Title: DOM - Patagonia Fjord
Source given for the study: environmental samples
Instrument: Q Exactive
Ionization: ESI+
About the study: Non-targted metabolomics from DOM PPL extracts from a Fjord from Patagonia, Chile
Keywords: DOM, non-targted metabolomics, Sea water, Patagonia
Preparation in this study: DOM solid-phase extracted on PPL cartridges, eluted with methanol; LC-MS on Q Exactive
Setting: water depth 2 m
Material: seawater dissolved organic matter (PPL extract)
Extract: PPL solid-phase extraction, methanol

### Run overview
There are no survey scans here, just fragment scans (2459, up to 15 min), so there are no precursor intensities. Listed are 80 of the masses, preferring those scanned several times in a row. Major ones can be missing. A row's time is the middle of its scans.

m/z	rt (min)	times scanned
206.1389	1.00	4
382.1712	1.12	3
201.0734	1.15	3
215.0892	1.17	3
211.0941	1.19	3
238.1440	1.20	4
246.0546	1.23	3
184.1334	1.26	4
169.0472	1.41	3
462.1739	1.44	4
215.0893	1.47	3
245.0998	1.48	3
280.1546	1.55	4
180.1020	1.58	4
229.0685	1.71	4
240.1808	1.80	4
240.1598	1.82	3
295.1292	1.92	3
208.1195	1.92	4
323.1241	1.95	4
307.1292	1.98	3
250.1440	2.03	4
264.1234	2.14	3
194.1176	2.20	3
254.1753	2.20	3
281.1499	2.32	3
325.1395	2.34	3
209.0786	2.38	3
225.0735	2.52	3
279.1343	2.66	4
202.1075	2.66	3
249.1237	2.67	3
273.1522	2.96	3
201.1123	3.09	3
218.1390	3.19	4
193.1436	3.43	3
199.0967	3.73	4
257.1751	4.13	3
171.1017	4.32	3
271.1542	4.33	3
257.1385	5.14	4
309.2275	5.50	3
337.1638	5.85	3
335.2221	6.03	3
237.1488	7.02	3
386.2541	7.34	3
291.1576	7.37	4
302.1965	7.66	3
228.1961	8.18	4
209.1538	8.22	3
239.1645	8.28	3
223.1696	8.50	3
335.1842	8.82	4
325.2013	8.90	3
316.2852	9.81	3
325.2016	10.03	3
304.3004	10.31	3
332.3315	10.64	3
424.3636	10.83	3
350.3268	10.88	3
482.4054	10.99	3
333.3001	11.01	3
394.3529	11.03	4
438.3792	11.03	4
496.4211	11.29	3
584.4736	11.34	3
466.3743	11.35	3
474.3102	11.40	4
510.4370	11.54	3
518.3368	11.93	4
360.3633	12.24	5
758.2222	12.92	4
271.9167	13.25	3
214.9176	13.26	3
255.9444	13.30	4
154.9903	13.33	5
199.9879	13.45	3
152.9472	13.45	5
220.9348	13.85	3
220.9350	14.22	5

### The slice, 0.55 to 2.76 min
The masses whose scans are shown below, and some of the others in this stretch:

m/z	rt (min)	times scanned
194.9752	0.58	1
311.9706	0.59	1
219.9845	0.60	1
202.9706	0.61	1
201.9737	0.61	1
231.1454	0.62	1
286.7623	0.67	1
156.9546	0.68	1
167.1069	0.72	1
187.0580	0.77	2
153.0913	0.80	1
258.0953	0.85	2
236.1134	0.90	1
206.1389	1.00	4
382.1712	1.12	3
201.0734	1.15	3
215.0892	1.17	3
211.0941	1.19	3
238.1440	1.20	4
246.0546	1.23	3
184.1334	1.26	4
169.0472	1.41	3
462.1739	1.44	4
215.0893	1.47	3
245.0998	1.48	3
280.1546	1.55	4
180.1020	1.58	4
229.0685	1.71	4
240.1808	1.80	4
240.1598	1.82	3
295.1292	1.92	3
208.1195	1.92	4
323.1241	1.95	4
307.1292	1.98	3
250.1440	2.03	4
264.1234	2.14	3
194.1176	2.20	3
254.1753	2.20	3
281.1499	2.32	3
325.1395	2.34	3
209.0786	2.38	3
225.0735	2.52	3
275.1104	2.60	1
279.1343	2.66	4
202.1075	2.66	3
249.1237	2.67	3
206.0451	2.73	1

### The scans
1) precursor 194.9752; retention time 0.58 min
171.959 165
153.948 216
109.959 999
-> Likely inorganic or metal-containing ion.

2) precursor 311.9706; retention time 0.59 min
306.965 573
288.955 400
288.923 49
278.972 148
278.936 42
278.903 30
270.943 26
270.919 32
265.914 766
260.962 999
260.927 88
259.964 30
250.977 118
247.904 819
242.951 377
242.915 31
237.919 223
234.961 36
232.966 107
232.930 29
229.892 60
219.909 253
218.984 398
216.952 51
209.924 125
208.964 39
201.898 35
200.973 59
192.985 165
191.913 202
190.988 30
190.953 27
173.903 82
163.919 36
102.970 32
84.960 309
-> Likely inorganic or metal-containing ion.

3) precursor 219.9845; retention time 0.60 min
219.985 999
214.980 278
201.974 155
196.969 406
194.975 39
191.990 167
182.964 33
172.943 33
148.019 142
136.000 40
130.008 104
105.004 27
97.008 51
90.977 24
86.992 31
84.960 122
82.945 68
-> Losses from the precursor: H2O to 201.974, CO to 191.990.

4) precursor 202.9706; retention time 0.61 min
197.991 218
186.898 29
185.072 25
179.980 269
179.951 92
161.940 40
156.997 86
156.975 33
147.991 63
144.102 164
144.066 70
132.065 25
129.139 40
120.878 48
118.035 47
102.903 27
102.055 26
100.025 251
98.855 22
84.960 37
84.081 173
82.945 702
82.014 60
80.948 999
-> Likely inorganic or metal-containing ion.

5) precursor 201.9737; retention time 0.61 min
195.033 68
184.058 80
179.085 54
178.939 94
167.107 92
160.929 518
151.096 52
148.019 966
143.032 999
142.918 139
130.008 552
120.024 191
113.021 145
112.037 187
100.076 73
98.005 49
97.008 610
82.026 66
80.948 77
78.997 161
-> Unknown.

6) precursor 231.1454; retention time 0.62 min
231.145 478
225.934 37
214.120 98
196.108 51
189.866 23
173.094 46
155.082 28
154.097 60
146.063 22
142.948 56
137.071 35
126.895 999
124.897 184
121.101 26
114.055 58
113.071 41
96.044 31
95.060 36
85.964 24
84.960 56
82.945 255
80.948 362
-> By mass alone: 154.097 C7H12N3O+, 114.055 C5H8NO2+.

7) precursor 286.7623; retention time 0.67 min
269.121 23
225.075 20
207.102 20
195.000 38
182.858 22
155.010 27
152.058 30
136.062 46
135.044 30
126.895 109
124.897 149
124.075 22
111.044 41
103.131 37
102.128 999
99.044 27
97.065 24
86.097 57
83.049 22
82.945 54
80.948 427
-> By mass alone: 86.097 C5H12N+.

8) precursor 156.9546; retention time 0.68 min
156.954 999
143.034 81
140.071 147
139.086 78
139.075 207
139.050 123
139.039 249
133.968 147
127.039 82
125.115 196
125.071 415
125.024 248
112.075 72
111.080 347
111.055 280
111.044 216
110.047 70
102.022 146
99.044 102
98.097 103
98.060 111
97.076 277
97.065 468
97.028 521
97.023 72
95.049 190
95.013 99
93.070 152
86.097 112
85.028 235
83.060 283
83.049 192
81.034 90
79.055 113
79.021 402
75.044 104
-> Unassigned.

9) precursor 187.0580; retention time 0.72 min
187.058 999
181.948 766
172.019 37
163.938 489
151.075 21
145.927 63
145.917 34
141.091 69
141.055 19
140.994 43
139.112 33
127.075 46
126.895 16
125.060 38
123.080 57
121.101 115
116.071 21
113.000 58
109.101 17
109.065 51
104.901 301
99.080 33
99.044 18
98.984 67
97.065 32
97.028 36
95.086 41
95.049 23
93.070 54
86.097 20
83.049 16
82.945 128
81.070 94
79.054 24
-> Best ion formula, uncertain: C6H12NaO5+. Some main peaks are unassigned, so the spectrum may be mixed.

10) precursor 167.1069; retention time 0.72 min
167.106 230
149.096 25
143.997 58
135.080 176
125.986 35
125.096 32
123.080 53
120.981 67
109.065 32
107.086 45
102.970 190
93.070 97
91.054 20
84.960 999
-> Composition C10H15O2+; not identified further. Some main peaks are unassigned, so the spectrum may be mixed.

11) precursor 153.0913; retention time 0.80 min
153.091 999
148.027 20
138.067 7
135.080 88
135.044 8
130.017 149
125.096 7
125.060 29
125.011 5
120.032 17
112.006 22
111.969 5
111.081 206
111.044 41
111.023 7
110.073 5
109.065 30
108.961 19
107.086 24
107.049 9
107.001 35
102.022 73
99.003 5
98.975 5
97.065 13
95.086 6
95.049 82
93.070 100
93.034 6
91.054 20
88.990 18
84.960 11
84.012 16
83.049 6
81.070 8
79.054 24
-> Composition C9H13O2+; not identified further. This scan alone may not settle the call.
Annotated peaks: 153.091 = C9H13O2+ (precursor); 125.060 = C7H9O2+; 111.081 = C7H11O+; 111.044 = C6H7O2+; 109.065 = C7H9O+; 107.086 = C8H11+; 107.049 = C7H7O+; 97.065 = C6H9O+; 95.049 = C6H7O+; 93.070 = C7H9+; 91.054 = C7H7+; 79.054 = C6H7+

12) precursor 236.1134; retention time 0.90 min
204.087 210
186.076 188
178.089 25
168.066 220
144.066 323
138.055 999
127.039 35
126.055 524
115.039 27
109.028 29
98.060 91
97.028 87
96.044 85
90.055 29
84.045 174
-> [M+H]+ of C9H17NO6; probably Methyl 2-acetamido-2-deoxy-glucopyranoside, COC1OC(CO)C(O)C(O)C1NC(C)=O or a near isomer. Class: Organooxygen compounds.
Annotated peaks: 204.087 = C8H14NO5+; 186.076 = C8H12NO4+; 168.066 = C8H10NO3+; 144.066 = C6H10NO3+; 138.055 = C7H8NO2+; 126.055 = C6H8NO2+; 98.060 = C5H8NO+; 97.028 = C5H5O2+; 96.044 = C5H6NO+; 84.045 = C4H6NO+

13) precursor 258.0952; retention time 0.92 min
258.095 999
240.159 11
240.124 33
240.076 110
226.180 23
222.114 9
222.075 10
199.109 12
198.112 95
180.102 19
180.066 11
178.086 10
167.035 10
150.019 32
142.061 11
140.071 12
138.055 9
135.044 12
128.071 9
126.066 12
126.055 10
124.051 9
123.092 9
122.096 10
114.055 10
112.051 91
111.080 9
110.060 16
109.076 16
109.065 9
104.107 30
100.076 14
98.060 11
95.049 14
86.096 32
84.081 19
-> Appears at about the same time as scan 12, and the two masses fit one molecule, C9H17NO6, as [M+H]+ there and [M+Na]+ here. So this ion is probably C9H17NNaO6+.

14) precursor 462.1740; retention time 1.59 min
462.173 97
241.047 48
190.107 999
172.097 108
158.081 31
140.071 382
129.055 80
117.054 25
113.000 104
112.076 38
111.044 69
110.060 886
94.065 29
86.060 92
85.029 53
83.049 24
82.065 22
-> By mass alone: 172.097 C8H14NO3+, 140.071 C7H10NO2+, 129.055 C6H9O3+, 111.044 C6H7O2+, 110.060 C6H8NO+, 86.060 C4H8NO+, 85.029 C4H5O2+. Tentative formulas, best first: C21H29NNaO9+ 0.29.

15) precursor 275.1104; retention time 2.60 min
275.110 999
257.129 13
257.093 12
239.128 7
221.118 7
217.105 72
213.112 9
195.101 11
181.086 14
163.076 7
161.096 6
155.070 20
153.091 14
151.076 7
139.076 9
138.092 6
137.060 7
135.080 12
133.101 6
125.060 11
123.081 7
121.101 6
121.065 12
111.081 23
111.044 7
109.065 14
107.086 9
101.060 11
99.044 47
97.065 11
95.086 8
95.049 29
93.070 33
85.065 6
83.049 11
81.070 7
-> Best ion formula, uncertain: C10H20NaO7+.
Annotated peaks: 275.110 = C10H20NaO7+ (precursor); 217.105 = C8H18NaO5+; 181.086 = C10H13O3+; 155.070 = C8H11O3+; 153.091 = C9H13O2+; 151.076 = C9H11O2+; 139.076 = C8H11O2+; 137.060 = C8H9O2+; 125.060 = C7H9O2+; 121.065 = C8H9O+; 111.081 = C7H11O+; 111.044 = C6H7O2+; 109.065 = C7H9O+; 107.086 = C8H11+; 101.060 = C5H9O2+; 99.044 = C5H7O2+; 97.065 = C6H9O+; 95.086 = C7H11+; 95.049 = C6H7O+; 93.070 = C7H9+; 85.065 = C5H9O+; 83.049 = C5H7O+; 81.070 = C6H9+

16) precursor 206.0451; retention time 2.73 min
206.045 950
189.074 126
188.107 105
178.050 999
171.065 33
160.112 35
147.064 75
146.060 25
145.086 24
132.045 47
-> Best ion formula, uncertain: C10H8NO4+. The call may need more than this one scan.
Annotated peaks: 206.045 = C10H8NO4+ (precursor); 178.050 = C9H8NO3+; 132.045 = C8H6NO+
Structure candidates for C10H7NO4 [M+H]+, most likely first: 16% xanthurenic acid, O=C(O)c1cc(O)c2cccc(O)c2n1; 3% 6-hydroxykynurenic acid, O=C(O)c1cc(=O)c2cc(O)ccc2[nH]1; 81% none of these

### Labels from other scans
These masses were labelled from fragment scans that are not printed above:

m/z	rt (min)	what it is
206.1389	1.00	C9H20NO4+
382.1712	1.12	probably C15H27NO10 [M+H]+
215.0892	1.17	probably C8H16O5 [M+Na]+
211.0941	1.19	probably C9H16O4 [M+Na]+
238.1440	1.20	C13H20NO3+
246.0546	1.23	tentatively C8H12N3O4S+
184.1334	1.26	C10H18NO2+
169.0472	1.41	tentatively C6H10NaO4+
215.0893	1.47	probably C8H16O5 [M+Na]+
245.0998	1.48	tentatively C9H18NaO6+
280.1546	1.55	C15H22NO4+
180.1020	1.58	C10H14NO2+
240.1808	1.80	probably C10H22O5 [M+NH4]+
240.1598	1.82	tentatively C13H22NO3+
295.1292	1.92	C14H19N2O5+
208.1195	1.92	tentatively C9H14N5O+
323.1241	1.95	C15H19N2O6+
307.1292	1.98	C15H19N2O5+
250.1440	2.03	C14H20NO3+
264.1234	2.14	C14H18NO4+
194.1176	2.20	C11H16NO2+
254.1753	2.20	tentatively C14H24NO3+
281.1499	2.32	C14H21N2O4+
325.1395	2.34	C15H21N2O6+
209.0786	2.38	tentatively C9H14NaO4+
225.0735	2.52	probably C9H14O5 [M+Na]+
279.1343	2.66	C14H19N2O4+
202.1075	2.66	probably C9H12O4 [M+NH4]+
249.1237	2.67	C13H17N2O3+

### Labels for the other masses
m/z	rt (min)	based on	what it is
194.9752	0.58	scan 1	probably an inorganic or metal-containing ion
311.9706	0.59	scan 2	probably an inorganic or metal-containing ion
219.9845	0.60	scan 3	not assigned
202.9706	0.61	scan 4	probably an inorganic or metal-containing ion
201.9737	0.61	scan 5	not assigned
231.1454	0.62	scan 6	not assigned
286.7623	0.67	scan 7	not assigned
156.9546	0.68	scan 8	not assigned
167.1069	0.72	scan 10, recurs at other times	probably C10H15O2+ (the spectrum may be mixed) (perhaps background, or a peak's tail)
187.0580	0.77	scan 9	tentatively C6H12NaO5+ (the spectrum may be mixed)
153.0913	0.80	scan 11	probably C9H13O2+
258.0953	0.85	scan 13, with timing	probably [M+Na]+ of the molecule that gives 236.1134 (likely Methyl 2-acetamido-2-deoxy-glucopyranoside or an isomer)
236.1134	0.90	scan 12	likely Methyl 2-acetamido-2-deoxy-glucopyranoside or an isomer, C9H17NO6 [M+H]+
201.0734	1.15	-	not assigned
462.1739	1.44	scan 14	not assigned
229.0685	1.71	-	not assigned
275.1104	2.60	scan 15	tentatively C10H20NaO7+
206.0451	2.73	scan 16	tentatively C10H8NO4+

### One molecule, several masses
- At 0.90 min, 2 masses probably come from one molecule, likely Methyl 2-acetamido-2-deoxy-glucopyranoside or an isomer (C9H17NO6): 236.1134 [M+H]+ and 258.0953 [M+Na]+.